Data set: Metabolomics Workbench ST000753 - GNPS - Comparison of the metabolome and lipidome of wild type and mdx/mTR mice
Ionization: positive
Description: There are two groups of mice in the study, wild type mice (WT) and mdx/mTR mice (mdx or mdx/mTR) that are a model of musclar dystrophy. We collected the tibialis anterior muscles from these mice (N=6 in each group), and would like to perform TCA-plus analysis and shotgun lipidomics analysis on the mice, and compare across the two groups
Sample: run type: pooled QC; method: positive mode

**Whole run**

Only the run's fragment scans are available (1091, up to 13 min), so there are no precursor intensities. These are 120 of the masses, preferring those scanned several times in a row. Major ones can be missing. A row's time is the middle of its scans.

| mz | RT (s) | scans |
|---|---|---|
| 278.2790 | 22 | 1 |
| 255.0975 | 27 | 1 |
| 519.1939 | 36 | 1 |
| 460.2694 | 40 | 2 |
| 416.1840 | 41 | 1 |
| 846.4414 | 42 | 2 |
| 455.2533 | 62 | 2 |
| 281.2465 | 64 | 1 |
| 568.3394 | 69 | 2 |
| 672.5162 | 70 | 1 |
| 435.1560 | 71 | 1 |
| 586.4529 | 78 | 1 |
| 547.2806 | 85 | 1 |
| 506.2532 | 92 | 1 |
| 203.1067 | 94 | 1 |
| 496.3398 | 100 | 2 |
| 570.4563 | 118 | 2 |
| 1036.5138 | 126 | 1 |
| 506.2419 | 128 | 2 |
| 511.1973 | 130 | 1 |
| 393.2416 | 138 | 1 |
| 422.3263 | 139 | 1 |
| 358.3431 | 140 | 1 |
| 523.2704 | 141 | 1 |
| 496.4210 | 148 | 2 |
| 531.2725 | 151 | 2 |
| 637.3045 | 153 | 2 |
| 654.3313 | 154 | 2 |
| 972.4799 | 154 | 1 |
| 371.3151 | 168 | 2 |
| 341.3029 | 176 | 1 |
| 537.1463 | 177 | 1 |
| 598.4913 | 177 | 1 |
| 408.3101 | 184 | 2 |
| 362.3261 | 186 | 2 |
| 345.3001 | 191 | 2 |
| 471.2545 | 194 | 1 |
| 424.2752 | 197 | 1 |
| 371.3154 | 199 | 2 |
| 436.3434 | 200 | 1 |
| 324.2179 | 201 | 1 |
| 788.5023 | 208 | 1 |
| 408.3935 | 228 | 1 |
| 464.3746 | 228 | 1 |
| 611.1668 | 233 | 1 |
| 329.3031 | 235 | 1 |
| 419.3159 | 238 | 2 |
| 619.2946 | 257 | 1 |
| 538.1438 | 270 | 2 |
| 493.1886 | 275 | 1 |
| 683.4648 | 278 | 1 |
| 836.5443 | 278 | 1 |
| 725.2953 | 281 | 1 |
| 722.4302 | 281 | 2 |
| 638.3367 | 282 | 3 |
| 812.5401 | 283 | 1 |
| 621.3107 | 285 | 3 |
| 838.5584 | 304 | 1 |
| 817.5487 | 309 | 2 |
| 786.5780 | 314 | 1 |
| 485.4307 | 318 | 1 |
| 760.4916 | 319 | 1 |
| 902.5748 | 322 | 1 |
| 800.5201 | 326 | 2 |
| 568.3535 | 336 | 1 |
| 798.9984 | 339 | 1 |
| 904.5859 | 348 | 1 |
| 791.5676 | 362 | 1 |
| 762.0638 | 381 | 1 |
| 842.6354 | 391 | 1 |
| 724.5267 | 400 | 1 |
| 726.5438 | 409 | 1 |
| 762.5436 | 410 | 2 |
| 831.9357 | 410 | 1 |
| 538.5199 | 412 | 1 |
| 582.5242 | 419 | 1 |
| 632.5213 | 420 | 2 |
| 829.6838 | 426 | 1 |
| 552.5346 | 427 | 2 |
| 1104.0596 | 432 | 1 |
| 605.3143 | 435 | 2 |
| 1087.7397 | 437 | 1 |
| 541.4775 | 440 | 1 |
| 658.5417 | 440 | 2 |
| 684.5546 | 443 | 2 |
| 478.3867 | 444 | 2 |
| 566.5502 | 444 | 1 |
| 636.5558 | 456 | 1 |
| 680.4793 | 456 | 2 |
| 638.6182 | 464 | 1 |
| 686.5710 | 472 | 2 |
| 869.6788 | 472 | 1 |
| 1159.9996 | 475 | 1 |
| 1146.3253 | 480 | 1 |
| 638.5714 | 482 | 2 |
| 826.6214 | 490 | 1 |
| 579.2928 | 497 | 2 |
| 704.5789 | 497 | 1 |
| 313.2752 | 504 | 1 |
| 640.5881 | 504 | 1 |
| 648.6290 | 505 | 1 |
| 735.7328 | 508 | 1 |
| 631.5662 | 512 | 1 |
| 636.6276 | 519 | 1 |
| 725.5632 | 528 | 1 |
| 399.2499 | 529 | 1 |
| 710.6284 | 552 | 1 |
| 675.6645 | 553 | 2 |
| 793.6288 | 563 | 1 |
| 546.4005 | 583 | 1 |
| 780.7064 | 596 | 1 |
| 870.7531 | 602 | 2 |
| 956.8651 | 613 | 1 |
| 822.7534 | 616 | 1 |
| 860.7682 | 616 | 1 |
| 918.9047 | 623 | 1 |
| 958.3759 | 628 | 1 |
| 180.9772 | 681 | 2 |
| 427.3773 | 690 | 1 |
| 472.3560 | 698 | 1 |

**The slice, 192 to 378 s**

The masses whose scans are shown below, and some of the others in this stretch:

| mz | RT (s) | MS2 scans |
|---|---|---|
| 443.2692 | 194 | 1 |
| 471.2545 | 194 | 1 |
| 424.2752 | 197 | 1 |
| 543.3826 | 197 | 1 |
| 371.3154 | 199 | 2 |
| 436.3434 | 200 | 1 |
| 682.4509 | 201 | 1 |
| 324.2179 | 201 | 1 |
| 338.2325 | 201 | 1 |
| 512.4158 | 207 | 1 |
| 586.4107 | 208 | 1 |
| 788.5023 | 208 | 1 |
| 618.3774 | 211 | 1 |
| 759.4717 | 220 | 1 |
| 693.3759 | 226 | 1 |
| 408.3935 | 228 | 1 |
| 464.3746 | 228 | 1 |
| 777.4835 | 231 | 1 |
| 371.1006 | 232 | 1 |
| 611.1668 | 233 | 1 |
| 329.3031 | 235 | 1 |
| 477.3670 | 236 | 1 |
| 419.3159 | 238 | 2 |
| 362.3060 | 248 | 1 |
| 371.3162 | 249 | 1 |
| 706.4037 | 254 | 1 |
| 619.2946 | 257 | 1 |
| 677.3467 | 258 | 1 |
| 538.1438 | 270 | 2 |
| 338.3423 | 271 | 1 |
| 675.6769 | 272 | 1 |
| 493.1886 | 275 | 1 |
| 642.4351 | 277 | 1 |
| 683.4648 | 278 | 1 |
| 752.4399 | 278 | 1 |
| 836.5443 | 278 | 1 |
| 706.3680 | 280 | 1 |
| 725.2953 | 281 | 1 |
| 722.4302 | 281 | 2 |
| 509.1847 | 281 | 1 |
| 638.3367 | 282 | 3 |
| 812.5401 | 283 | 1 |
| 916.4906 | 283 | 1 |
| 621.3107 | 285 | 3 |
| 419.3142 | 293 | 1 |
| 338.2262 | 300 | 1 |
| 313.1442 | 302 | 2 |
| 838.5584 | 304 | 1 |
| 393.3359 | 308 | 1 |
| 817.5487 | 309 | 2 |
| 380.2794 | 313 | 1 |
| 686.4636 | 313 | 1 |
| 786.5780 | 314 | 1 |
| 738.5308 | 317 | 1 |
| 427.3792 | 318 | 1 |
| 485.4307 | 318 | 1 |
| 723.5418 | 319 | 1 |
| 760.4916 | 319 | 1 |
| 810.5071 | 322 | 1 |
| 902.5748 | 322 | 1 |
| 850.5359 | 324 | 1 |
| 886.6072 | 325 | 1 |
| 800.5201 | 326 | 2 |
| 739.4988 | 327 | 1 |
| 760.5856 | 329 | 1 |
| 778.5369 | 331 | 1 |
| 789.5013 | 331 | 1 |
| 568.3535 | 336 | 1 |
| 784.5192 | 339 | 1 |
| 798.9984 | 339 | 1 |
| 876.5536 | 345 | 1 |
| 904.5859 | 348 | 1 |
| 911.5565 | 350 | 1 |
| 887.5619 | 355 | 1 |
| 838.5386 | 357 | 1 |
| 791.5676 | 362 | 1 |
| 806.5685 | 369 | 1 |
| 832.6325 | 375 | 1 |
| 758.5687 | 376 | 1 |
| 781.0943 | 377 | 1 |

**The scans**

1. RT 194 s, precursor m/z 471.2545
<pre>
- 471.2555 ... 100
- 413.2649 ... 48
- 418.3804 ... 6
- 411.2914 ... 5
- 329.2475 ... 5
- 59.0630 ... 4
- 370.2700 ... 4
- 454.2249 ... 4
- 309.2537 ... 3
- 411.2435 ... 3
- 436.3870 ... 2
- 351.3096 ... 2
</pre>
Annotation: Tentative formulas, best first: C23H39N2O6S+ 0.11. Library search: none.

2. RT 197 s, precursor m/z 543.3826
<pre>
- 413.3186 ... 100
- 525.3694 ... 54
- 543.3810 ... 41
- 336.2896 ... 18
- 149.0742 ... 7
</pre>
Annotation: Ion C29H55N2O5S+, likely [M+H]+ of C29H54N2O5S; structure open. (p = 0.95). Likely class: Fatty Acyls.
Peak formulas, by exact mass:
  149.0742: C5H13N2OS+
  336.2896: C21H38NO2+
  525.3694: C29H53N2O4S+ (loss of H2O)
  543.3810: C29H55N2O5S+ precursor
Candidates for C29H54N2O5S [M+H]+, with the chance of each:
  CCCCCCCCC=CCCCCCCCC(=O)SCCNC(=O)CCNC(=O)C(O)C(C)(C)CO (in silico): 0.17
  none of these: 0.83

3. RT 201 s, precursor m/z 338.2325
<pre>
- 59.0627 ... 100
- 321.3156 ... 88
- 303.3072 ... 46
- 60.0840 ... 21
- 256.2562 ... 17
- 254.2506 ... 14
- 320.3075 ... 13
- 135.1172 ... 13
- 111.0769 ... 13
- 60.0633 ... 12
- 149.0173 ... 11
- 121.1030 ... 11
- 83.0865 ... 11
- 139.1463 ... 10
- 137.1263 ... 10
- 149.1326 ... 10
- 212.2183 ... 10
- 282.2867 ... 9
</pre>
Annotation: Tentative composition C19H32NO4+. The call may need more than this one scan.

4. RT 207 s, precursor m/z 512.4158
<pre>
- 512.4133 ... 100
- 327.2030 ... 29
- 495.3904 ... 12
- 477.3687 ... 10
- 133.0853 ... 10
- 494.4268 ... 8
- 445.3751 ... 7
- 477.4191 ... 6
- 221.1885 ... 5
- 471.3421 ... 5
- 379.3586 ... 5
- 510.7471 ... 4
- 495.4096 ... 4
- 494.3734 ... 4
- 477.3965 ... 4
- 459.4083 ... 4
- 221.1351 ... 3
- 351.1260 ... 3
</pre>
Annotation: Tentative composition C26H58NO8+. (p = 0.62).
Peak formulas, by exact mass:
  133.0853: C6H13O3+
  327.2030: C14H31O8+ (loss of C12H27N)
  379.3586: C25H47O2+
  495.3904: C26H55O8+ (loss of NH3)
  512.4133: C26H58NO8+ precursor

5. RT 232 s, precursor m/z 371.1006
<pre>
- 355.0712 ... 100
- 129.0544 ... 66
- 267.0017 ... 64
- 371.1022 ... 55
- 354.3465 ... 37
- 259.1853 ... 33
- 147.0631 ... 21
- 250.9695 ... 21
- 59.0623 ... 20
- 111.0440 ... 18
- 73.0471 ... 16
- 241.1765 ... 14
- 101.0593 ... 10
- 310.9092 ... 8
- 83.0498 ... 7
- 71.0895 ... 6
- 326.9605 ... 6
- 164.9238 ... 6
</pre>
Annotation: Reads as siloxane background ion. (p = 0.95)

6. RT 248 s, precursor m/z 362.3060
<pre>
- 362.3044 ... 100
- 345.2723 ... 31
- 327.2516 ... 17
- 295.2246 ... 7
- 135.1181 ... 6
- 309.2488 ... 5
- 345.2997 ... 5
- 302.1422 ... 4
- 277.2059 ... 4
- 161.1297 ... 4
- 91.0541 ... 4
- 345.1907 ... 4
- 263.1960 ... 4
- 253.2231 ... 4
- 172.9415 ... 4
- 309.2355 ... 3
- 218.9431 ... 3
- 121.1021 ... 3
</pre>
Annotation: Tentative composition C23H40NO2+.

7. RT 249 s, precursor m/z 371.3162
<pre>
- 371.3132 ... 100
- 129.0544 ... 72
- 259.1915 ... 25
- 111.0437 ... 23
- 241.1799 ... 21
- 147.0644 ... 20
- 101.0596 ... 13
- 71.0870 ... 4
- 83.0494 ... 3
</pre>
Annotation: C22H42O4, seen as [M+H]+. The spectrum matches Di(2-ethylhexyl) adipate, CCC(CCCC)COC(=O)CCCCC(=O)OCC(CC)CCCC (MSI level 2). Compound class: Fatty Acyls.
Peak formulas, by exact mass:
  83.0494: C5H7O+
  101.0596: C5H9O2+
  111.0437: C6H7O2+
  129.0544: C6H9O3+
  147.0644: C6H11O4+
  241.1799: C14H25O3+ (*C(=O)CCCCC(=O)OCC(CC)CCCC)
  259.1915: C14H27O4+ (*OC(=O)CCCCC(=O)OCC(CC)CCCC)
  371.3132: C22H43O4+ precursor

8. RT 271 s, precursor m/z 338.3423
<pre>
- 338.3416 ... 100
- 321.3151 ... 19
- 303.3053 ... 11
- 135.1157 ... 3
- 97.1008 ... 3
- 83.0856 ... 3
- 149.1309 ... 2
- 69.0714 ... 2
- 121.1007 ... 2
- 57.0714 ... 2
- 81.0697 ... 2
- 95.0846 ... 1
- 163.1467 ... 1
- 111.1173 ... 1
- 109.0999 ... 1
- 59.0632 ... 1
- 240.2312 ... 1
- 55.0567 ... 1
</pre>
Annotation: The ion is C22H44NO+. (p = 1.00). Likely class: Fatty Acyls.
Peak formulas, by exact mass:
  81.0697: C6H9+
  83.0856: C6H11+
  95.0846: C7H11+
  97.1008: C7H13+
  111.1173: C8H15+
  121.1007: C9H13+
  240.2312: C15H30NO+ (loss of C7H14)
  303.3053: C22H39+ (loss of H2O + NH3)
  321.3151: C22H41O+ (loss of NH3)
  338.3416: C22H44NO+ precursor

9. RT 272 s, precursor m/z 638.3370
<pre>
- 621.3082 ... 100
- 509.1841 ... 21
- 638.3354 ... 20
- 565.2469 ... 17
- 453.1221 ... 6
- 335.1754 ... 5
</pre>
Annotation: Tentative composition C33H54NO7P2+. (p = 0.59).
Peak formulas, by exact mass:
  453.1221: C21H27O7P2+ (loss of C12H27N)
  509.1841: C25H35O7P2+ (loss of C8H19N)
  565.2469: C29H43O7P2+ (loss of C4H11N)
  621.3082: C33H51O7P2+ (loss of NH3)
  638.3354: C33H54NO7P2+ precursor
Candidates for C33H50O7P2 [M+NH4]+, with the chance of each:
  CC(C)(C)c1ccc(OP2OCC3(CO2)COP(=O)(Oc2ccc(C(C)(C)C)cc2C(C)(C)C)OC3)c(C(C)(C)C)c1: 0.39
  none of these: 0.61

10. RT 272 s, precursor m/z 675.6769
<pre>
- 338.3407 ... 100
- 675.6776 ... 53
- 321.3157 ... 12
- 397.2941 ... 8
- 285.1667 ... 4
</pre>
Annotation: The ion is C44H87N2O2+. (p = 0.98).
Peak formulas, by exact mass:
  321.3157: C22H41O+
  338.3407: C22H44NO+
  675.6776: C44H87N2O2+ precursor

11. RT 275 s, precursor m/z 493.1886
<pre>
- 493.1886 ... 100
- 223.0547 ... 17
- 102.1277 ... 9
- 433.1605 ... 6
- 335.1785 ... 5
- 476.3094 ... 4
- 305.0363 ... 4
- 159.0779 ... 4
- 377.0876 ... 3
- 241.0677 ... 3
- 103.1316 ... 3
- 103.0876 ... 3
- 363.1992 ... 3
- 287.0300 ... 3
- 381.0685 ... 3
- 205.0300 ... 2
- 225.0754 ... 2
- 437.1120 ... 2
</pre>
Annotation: Tentative composition C25H35O6P2+. This scan alone may not settle the call.

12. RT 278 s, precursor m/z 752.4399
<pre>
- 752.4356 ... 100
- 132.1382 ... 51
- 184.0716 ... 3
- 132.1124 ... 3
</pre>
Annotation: Fragments with one fitting formula: 132.1382 C7H18NO+, 132.1124 C5H14N3O+. Formula: undetermined. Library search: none.

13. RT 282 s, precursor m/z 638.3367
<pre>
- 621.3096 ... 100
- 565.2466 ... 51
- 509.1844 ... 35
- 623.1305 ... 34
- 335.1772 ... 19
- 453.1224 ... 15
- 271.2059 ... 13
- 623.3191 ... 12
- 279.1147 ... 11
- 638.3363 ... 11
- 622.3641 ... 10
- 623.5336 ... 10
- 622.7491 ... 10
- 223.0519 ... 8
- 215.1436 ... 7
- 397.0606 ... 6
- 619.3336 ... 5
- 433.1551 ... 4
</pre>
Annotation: Tentative composition C33H54NO7P2+. (p = 0.59).
Peak formulas, by exact mass:
  215.1436: C15H19O+
  223.0519: C11H12O3P+
  271.2059: C19H27O+
  279.1147: C15H20O3P+
  335.1772: C19H28O3P+
  397.0606: C17H19O7P2+
  433.1551: C19H31O7P2+
  453.1224: C21H27O7P2+ (loss of C12H27N)
  509.1844: C25H35O7P2+ (loss of C8H19N)
  565.2466: C29H43O7P2+ (loss of C4H11N)
  621.3096: C33H51O7P2+ (loss of NH3)
  638.3363: C33H54NO7P2+ precursor
Candidates for C33H50O7P2 [M+NH4]+, with the chance of each:
  CC(C)(C)c1ccc(OP2OCC3(CO2)COP(=O)(Oc2ccc(C(C)(C)C)cc2C(C)(C)C)OC3)c(C(C)(C)C)c1: 0.39
  none of these: 0.61

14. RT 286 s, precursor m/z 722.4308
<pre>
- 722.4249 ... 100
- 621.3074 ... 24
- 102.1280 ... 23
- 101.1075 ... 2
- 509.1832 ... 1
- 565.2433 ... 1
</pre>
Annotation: Fragments with one fitting formula: 102.1280 C6H16N+, 101.1075 C5H13N2+. Formula: undetermined. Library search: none.

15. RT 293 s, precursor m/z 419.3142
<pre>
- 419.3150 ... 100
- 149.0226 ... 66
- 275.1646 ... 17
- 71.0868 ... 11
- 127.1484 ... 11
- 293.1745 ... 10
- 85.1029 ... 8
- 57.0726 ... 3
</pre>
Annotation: [M+H]+ of C26H42O4; probably Diisononyl phthalate, CC(C)CCCCCCOC(=O)c1ccccc1C(=O)OCCCCCCC(C)C or a near isomer. (p = 0.76). Likely class: Benzene and substituted derivatives.
Peak formulas, by exact mass:
  127.1484: C9H19+
  149.0226: C8H5O3+
  275.1646: C17H23O3+ (loss of C9H20O)
  293.1745: C17H25O4+ (loss of C9H18)
  419.3150: C26H43O4+ precursor

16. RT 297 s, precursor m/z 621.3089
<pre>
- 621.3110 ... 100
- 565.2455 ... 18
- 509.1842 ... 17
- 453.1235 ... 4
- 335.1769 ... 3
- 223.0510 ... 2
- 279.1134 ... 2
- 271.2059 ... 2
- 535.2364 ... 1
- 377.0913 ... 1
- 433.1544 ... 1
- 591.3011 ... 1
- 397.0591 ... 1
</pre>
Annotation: Ion C33H51O7P2+, likely [M+H]+ of C33H50O7P2; structure open. (p = 0.91). Likely class: Benzene and substituted derivatives.
Peak formulas, by exact mass:
  271.2059: C19H27O+
  377.0913: C15H23O7P2+
  397.0591: C17H19O7P2+
  433.1544: C19H31O7P2+ (loss of C14H20)
  453.1235: C21H27O7P2+ (loss of C12H24)
  509.1842: C25H35O7P2+ (loss of C8H16)
  535.2364: C28H41O6P2+ (loss of C5H10O)
  565.2455: C29H43O7P2+ (loss of C4H8)
  591.3011: C32H49O6P2+ (loss of CH2O)
  621.3110: C33H51O7P2+ precursor

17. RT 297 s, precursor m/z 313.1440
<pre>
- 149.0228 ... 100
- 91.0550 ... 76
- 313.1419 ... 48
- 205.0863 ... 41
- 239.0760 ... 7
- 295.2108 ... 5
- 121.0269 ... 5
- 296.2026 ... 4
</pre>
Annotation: [M+H]+ of C19H20O4; probably Benzyl butyl phthalate, CCCCOC(=O)c1ccccc1C(=O)OCc1ccccc1 or a near isomer. (p = 0.81). Likely class: Benzene and substituted derivatives.
Peak formulas, by exact mass:
  91.0550: C7H7+
  149.0228: C8H5O3+ (loss of C11H16O)
  205.0863: C12H13O3+ (loss of C7H8O)
  313.1419: C19H21O4+ precursor
Candidates for C19H20O4 [M+H]+, with the chance of each:
  Benzyl butyl phthalate, CCCCOC(=O)c1ccccc1C(=O)OCc1ccccc1: 0.45
  none of these: 0.55

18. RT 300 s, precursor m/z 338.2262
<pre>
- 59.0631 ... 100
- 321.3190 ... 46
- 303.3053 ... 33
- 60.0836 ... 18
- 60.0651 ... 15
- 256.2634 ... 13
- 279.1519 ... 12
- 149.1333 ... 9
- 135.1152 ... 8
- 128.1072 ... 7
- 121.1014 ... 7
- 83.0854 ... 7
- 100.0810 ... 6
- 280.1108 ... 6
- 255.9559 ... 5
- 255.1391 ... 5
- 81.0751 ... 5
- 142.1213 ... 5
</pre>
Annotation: Neutral losses: C3H9N to 279.1519. Fragments with one fitting formula: 149.1333 C11H17+, 121.1014 C9H13+, 83.0854 C6H11+. Formula: undetermined. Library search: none.

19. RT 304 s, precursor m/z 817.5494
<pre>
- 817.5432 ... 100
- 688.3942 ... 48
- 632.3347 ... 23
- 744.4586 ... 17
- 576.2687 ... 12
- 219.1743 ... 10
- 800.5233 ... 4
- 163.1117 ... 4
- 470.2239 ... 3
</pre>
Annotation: Tentative composition C48H73N4O7+. This scan alone may not settle the call. (p = 0.67).
Peak formulas, by exact mass:
  163.1117: C11H15O+
  219.1743: C15H23O+
  576.2687: C32H38N3O7+
  632.3347: C36H46N3O7+ (loss of C12H27N)
  688.3942: C40H54N3O7+ (loss of C8H19N)
  744.4586: C44H62N3O7+ (loss of C4H11N)
  800.5233: C48H70N3O7+ (loss of NH3)
  817.5432: C48H73N4O7+ precursor

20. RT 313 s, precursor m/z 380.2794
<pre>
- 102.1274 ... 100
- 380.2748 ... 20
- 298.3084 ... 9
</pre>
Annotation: Fragments with one fitting formula: 102.1274 C6H16N+. Tentative formulas, best first: C22H38NO4+ 0.45. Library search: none.

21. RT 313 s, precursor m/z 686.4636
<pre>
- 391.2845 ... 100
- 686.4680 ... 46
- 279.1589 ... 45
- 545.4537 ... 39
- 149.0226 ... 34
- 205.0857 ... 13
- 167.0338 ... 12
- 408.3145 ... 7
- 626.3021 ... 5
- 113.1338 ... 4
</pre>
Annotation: Tentative composition C40H64NO8+. This ion alone may not settle the call. (p = 0.59).
Peak formulas, by exact mass:
  149.0226: C8H5O3+
  167.0338: C8H7O4+
  205.0857: C12H13O3+
  279.1589: C16H23O4+
  391.2845: C24H39O4+
  545.4537: C35H61O4+ (loss of C5H3NO4)
  686.4680: C40H64NO8+ precursor

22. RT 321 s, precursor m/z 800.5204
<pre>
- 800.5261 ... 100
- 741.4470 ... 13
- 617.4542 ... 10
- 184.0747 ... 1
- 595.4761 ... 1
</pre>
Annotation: A weak lead: PC 36:6, C44H76NO8P, [M+Na]+. (p = 0.60).
Peak formulas, by exact mass:
  184.0747: C12H10NO+
  741.4470: C41H67NaO8P+ (loss of C3H9N)
  800.5261: C44H76NNaO8P+ precursor

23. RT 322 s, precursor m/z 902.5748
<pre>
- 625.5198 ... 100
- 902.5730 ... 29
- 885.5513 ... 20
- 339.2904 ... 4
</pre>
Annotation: Ion C47H85NO13P+, likely [M+NH4]+ of C47H81O13P; structure open. (p = 1.00). Likely class: Glycerophospholipids.
Peak formulas, by exact mass:
  339.2904: C21H39O3+
  885.5513: C47H82O13P+ (loss of NH3)
  902.5730: C47H85NO13P+ precursor

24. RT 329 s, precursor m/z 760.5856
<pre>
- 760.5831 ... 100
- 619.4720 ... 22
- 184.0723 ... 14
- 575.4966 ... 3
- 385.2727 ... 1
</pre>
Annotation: Level 3: PC 34:1 | C42H82NO8P | [M+H]+.
Peak formulas, by exact mass:
  184.0723: C5H15NO4P+
  619.4720: C34H68O7P+ (loss of C8H15NO)
  760.5831: C42H83NO8P+ precursor

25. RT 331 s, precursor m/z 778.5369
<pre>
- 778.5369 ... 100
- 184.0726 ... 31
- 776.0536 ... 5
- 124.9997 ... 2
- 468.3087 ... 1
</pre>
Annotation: Appears at about the same time as scan 22, and the two masses fit one molecule, C44H76NO8P, as [M+Na]+ there and [M+H]+ here. [M+H]+ of PC 36:6, C44H76NO8P (rule-based lipid annotation).
Peak formulas, by exact mass:
  124.9997: C2H6O4P+
  184.0726: C5H15NO4P+
  778.5369: C44H77NO8P+ precursor

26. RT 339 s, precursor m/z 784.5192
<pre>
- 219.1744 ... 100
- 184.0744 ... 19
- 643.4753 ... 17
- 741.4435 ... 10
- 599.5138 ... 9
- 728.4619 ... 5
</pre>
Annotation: Tentatively Irganox 3114, CC(C)(C)c1cc(Cn2c(=O)n(Cc3cc(C(C)(C)C)c(O)c(C(C)(C)C)c3)c(=O)n(Cc3cc(C(C)(C)C)c(O)c(C(C)(C)C)c3)c2=O)cc(C(C)(C)C)c1O (C48H69N3O6, [M+H]+). (p = 0.58). Likely class: Benzene and substituted derivatives.
Peak formulas, by exact mass:
  219.1744: C15H23O+
  728.4619: C44H62N3O6+ (loss of C4H8)
Candidates for C48H69N3O6 [M+H]+, with the chance of each:
  Irganox 3114, CC(C)(C)c1cc(Cn2c(=O)n(Cc3cc(C(C)(C)C)c(O)c(C(C)(C)C)c3)c(=O)n(Cc3cc(C(C)(C)C)c(O)c(C(C)(C)C)c3)c2=O)cc(C(C)(C)C)c1O: 0.58
  CC(C)(C)c1cc(Cn2c(=O)n(Cc3cc(C(C)(C)C)c(O)c(C(C)(C)C)c3)c(=O)n(Cc3ccc(C(C)(C)C)c(O)c3C(C)(C)C)c2=O)cc(C(C)(C)C)c1O: 0.03
  none of these: 0.39

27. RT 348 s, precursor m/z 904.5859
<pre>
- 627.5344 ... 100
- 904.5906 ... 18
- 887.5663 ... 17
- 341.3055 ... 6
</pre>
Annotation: Ion C47H87NO13P+, likely [M+NH4]+ of C47H83O13P; structure open. (p = 0.99). Likely class: Glycerophospholipids.
Peak formulas, by exact mass:
  341.3055: C21H41O3+
  627.5344: C41H71O4+
  887.5663: C47H84O13P+ (loss of NH3)
  904.5906: C47H87NO13P+ precursor

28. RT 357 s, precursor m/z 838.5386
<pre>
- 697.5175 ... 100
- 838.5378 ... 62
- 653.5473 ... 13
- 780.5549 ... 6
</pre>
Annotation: PE 44:11, C49H76NO8P, [M+H]+; phosphatidylethanolamine by its class-specific fragments.
Peak formulas, by exact mass:
  653.5473: C43H73O4+ (loss of C6H4NO4P)
  838.5378: C49H77NO8P+ precursor

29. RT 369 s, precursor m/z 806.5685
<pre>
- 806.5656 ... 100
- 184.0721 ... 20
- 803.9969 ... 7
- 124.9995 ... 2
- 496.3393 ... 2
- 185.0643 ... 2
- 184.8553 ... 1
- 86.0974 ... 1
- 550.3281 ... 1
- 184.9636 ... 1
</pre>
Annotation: phosphatidylcholine; PC 38:6; C46H80NO8P; [M+H]+.
Peak formulas, by exact mass:
  86.0974: C5H12N+
  124.9995: C2H6O4P+
  550.3281: C30H49NO6P+
  806.5656: C46H81NO8P+ precursor

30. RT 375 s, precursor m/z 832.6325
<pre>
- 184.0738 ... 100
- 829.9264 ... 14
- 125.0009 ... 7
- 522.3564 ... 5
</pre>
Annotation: A weak lead: SM 43:8;O2, C48H83N2O6P, [M+NH4]+. (p = 0.53).
Peak formulas, by exact mass:
  184.0738: C5H15NO4P+

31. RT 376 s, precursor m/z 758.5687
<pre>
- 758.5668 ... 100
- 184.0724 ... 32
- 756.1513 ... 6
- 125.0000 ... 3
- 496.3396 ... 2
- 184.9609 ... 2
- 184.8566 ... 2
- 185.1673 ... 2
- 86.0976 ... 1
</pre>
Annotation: [M+H]+ of PC 34:2, C42H80NO8P (rule-based lipid annotation). Sum composition; the individual chains are not resolved.
Peak formulas, by exact mass:
  125.0000: C2H6O4P+
  184.0724: C5H15NO4P+
  496.3396: C24H51NO7P+
  758.5668: C42H81NO8P+ precursor

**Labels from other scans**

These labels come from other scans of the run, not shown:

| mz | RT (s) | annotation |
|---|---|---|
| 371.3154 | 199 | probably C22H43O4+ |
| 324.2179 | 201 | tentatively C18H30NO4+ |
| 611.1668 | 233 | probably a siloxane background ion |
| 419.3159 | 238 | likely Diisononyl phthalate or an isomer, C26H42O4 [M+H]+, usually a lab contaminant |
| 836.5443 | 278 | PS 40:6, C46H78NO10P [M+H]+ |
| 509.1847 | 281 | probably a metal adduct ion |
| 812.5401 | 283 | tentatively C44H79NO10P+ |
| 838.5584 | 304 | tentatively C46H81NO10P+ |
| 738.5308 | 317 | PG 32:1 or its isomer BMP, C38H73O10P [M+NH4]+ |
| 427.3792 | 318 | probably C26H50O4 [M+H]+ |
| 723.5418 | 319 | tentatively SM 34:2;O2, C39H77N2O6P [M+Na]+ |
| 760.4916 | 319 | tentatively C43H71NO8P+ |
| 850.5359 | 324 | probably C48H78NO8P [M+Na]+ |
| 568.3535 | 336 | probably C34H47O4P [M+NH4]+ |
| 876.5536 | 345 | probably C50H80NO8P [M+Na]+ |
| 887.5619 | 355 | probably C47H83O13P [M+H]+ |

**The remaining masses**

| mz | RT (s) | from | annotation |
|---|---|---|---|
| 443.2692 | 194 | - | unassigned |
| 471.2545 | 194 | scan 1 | unassigned |
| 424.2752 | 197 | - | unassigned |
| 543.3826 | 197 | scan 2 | probably C29H54N2O5S [M+H]+ |
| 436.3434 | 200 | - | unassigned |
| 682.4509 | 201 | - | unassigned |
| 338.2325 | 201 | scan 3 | tentatively C19H32NO4+ |
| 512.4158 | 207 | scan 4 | tentatively C26H58NO8+ |
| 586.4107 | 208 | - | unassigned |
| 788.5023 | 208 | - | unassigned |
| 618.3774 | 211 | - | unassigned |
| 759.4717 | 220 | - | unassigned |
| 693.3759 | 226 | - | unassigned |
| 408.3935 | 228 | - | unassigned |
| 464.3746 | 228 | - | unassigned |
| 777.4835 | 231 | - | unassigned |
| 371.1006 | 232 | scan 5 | probably a siloxane background ion |
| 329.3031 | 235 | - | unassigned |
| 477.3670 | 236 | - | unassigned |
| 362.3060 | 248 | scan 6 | tentatively C23H40NO2+ |
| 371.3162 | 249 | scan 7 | putatively Di(2-ethylhexyl) adipate, C22H42O4 [M+H]+, usually a lab contaminant |
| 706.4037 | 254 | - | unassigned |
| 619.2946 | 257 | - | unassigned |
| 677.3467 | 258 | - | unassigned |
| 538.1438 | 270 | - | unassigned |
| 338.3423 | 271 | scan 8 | C22H44NO+ |
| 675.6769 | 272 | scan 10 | C44H87N2O2+ |
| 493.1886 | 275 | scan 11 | tentatively C25H35O6P2+ |
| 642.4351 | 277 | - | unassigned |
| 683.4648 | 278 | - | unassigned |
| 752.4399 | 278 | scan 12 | unassigned |
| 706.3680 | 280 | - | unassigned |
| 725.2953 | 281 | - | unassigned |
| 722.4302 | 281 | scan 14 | unassigned |
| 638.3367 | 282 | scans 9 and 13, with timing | probably [M+NH4]+ of the molecule that gives 621.3107 (C33H50O7P2) |
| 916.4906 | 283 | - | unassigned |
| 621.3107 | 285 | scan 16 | probably C33H50O7P2 [M+H]+ |
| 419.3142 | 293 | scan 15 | likely Diisononyl phthalate or an isomer, C26H42O4 [M+H]+, usually a lab contaminant |
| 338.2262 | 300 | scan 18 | unassigned |
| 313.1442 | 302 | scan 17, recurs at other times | likely Benzyl butyl phthalate or an isomer, C19H20O4 [M+H]+, usually a lab contaminant (perhaps background, or a peak's tail) |
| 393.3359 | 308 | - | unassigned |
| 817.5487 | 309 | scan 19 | tentatively C48H73N4O7+ |
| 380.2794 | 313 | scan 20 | unassigned |
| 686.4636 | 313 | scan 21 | tentatively C40H64NO8+ |
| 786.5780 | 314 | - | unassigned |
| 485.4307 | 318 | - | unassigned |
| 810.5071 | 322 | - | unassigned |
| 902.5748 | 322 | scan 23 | probably C47H81O13P [M+NH4]+ |
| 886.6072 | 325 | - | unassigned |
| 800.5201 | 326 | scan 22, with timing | probably [M+Na]+ of the molecule that gives 778.5369 (PC 36:6) |
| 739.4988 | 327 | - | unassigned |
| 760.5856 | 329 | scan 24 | PC 34:1, C42H82NO8P [M+H]+ |
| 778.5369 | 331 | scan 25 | PC 36:6, C44H76NO8P [M+H]+ |
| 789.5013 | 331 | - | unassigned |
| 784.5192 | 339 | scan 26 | tentatively Irganox 3114, C48H69N3O6 [M+H]+, usually a lab contaminant |
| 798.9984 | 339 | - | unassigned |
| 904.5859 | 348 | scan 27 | probably C47H83O13P [M+NH4]+ |
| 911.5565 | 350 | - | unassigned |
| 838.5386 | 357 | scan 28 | PE 44:11, C49H76NO8P [M+H]+ |
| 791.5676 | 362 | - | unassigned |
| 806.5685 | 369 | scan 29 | PC 38:6, C46H80NO8P [M+H]+ |
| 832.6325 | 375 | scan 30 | tentatively SM 43:8;O2, C48H83N2O6P [M+NH4]+ |
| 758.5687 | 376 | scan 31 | PC 34:2, C42H80NO8P [M+H]+ |
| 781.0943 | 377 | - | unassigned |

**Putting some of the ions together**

- At 285 s, 2 masses probably come from one molecule, C33H50O7P2: 621.3107 [M+H]+ and 638.3367 [M+NH4]+.
- At 331 s, 2 masses probably come from one molecule, PC 36:6 (C44H76NO8P): 778.5369 [M+H]+ and 800.5201 [M+Na]+.